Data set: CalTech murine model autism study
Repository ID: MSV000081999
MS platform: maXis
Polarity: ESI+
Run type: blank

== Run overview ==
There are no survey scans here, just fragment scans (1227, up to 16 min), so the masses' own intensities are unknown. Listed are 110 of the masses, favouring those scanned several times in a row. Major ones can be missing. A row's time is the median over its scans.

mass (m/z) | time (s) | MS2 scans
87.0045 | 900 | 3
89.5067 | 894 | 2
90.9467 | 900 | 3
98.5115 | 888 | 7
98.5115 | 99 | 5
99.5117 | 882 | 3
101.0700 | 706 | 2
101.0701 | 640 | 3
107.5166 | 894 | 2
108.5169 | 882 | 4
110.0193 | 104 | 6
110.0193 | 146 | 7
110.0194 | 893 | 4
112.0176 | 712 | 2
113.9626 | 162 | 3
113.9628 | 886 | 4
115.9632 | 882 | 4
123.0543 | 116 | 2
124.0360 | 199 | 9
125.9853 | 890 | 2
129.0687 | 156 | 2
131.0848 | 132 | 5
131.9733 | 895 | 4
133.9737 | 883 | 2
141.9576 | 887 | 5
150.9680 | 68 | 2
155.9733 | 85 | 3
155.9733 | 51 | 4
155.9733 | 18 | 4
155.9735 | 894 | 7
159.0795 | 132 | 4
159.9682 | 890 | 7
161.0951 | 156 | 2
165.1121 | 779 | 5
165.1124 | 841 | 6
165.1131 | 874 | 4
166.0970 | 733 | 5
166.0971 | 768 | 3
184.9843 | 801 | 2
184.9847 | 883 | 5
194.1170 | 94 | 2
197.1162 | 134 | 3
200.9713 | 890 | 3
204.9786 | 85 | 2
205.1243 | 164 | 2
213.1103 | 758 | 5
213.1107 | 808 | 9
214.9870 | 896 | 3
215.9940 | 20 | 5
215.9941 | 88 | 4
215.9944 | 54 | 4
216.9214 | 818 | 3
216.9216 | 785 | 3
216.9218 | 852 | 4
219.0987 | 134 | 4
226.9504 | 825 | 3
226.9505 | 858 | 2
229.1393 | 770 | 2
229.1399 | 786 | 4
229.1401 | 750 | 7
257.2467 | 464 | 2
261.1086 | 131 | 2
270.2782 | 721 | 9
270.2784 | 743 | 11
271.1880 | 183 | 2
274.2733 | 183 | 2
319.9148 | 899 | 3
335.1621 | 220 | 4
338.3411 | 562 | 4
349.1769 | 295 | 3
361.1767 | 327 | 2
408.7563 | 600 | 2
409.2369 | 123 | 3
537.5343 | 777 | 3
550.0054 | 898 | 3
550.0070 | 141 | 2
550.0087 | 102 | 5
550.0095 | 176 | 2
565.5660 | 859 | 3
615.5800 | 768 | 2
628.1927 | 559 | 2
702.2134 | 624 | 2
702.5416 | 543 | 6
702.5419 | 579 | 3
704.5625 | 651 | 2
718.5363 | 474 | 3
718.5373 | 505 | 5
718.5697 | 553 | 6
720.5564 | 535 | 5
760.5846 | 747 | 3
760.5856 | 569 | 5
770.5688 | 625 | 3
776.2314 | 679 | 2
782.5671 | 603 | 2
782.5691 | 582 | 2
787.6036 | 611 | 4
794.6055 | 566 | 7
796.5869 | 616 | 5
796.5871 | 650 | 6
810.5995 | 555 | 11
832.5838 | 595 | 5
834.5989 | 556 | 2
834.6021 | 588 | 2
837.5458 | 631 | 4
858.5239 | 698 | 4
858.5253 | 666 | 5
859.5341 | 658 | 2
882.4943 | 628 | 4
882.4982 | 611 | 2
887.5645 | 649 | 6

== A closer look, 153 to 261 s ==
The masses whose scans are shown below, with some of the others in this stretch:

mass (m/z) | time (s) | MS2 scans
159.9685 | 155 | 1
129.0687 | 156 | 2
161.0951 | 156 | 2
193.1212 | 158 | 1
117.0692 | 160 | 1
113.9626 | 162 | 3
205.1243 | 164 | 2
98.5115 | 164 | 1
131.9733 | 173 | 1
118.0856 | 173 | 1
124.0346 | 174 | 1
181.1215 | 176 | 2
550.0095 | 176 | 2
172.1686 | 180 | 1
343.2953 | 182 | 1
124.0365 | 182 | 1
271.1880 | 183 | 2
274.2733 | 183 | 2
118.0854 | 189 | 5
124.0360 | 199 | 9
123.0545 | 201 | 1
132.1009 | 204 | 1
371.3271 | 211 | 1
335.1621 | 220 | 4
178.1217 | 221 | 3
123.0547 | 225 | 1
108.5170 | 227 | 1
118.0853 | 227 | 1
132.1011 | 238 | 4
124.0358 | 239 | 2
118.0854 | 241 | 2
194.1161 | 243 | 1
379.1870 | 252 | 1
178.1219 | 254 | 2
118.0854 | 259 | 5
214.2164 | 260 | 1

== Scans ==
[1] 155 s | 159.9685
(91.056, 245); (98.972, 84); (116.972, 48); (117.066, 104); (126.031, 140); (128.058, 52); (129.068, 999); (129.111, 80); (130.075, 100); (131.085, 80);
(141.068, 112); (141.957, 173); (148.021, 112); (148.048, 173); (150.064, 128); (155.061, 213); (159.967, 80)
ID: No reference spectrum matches. No confident formula. Mass differences fit H2O to 141.957.

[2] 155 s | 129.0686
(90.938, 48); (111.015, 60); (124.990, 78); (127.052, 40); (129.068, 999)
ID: Best ion formula, uncertain: C10H9+. This scan alone may not settle the call.

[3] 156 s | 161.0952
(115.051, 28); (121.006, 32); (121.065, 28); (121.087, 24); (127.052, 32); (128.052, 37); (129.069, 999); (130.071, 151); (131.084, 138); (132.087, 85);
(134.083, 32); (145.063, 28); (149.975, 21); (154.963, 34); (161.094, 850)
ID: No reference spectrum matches. Tentative formulas, best first: C11H13O+ 0.78. If C11H13O+: peaks explained: 131.084 C10H11+, 129.069 C10H9+. Mass differences fit CH2O to 131.084, CH4O to 129.069.

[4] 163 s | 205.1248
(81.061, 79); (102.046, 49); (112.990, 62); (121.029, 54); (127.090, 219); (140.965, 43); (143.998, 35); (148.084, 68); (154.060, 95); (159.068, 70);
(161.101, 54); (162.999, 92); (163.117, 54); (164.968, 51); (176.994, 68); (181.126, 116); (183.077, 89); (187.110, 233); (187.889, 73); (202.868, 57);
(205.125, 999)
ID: Best ion formula, uncertain: C10H21O2S+. This scan alone may not settle the call.

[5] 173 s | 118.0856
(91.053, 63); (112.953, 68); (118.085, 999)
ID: Best ion formula, uncertain: C5H12NO2+. This scan alone may not settle the call.

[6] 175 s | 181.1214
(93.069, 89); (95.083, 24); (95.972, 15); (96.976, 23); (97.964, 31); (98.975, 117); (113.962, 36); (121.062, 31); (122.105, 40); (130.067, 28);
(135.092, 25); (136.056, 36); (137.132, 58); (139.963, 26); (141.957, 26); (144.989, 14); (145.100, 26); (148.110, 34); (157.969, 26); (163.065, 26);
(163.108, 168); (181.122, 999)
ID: Best ion formula, uncertain: C11H17O2+.

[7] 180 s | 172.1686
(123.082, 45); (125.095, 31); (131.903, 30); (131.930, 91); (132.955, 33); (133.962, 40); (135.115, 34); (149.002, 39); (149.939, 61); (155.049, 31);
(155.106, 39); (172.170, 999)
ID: Best ion formula, uncertain: C10H22NO+. This scan alone may not settle the call.

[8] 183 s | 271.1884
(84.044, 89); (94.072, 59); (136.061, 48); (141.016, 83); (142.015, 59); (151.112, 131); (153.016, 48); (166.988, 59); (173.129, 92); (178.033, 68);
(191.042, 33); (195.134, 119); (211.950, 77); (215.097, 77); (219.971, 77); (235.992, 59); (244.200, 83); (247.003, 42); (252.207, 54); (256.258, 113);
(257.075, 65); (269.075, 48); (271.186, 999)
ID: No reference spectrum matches. No confident formula.

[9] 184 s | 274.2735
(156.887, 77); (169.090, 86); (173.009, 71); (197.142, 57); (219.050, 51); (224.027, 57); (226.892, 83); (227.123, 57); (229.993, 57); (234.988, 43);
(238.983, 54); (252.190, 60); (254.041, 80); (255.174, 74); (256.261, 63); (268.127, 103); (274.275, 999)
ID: Best ion formula, uncertain: C16H36NO2+. This scan alone may not settle the call.

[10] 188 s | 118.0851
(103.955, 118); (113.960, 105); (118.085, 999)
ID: Best ion formula, uncertain: C5H12NO2+. This scan alone may not settle the call.

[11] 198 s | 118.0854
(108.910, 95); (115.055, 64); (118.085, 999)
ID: Best ion formula, uncertain: C5H12NO2+. This scan alone may not settle the call.

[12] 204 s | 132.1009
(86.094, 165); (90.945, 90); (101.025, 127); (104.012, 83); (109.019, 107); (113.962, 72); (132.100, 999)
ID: Best ion formula, uncertain: C6H14NO2+. This scan alone may not settle the call.

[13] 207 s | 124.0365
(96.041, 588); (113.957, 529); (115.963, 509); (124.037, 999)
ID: Best ion formula, uncertain: C4H7NNaO2+. This scan alone may not settle the call.

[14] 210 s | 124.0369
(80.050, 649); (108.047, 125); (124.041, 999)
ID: Best ion formula, uncertain: C4H7NNaO2+. This scan alone may not settle the call.

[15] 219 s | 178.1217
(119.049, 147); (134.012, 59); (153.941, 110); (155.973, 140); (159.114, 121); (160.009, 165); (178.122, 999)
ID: Best ion formula, uncertain: C11H16NO+. This scan alone may not settle the call.

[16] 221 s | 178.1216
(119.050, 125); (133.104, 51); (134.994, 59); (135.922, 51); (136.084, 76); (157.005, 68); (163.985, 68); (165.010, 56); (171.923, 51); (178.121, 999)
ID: Composition C11H16NO+; not identified further. This scan alone may not settle the call.

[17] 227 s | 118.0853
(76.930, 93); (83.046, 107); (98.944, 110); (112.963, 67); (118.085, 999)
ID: Best ion formula, uncertain: C5H12NO2+. This scan alone may not settle the call.

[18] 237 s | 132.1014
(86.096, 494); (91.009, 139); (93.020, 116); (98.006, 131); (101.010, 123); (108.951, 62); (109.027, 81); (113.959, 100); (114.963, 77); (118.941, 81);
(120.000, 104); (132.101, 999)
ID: Likely formula C6H13NO2 ([M+H]+, ion C6H14NO2+).

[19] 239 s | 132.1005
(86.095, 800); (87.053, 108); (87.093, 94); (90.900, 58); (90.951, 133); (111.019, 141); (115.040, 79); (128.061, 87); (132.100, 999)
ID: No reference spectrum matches. No confident formula. Mass differences fit CH2O2 to 86.095.

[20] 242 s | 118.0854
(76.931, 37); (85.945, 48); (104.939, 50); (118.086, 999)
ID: Best ion formula, uncertain: C5H12NO2+. This scan alone may not settle the call.

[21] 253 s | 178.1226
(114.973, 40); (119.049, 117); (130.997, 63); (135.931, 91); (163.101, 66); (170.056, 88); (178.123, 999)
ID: Best ion formula, uncertain: C11H16NO+.

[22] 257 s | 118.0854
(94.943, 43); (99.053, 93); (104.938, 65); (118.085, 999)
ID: Best ion formula, uncertain: C5H12NO2+. This scan alone may not settle the call.

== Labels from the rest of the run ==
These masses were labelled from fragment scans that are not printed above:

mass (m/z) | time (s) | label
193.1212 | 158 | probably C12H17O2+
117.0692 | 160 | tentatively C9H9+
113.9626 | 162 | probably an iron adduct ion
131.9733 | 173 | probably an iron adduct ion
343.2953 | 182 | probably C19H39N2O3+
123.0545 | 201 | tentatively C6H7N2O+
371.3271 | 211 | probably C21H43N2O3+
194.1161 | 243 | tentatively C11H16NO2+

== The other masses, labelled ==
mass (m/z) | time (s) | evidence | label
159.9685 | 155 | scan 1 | unknown
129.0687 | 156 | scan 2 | tentatively C10H9+
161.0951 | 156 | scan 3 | unknown
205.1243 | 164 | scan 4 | tentatively C10H21O2S+
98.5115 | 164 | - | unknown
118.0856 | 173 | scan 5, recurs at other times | tentatively C5H12NO2+ (perhaps background, or a peak's tail)
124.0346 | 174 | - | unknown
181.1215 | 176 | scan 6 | tentatively C11H17O2+
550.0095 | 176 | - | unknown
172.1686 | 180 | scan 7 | tentatively C10H22NO+
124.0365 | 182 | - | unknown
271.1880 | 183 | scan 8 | unknown
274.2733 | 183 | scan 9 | tentatively C16H36NO2+
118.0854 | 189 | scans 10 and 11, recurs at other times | tentatively C5H12NO2+ (perhaps background, or a peak's tail)
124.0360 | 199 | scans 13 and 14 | tentatively C4H7NNaO2+
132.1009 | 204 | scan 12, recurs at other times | tentatively C6H14NO2+ (perhaps background, or a peak's tail)
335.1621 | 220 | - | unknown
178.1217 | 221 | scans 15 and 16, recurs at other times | tentatively C11H16NO+ (perhaps background, or a peak's tail)
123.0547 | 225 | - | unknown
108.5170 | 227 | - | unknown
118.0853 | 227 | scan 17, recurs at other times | tentatively C5H12NO2+ (perhaps background, or a peak's tail)
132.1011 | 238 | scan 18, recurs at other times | probably C6H13NO2 [M+H]+ (perhaps background, or a peak's tail)
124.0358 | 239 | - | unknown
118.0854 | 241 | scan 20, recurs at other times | tentatively C5H12NO2+ (perhaps background, or a peak's tail)
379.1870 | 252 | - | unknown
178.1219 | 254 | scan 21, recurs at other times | tentatively C11H16NO+ (perhaps background, or a peak's tail)
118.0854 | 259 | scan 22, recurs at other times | tentatively C5H12NO2+ (perhaps background, or a peak's tail)
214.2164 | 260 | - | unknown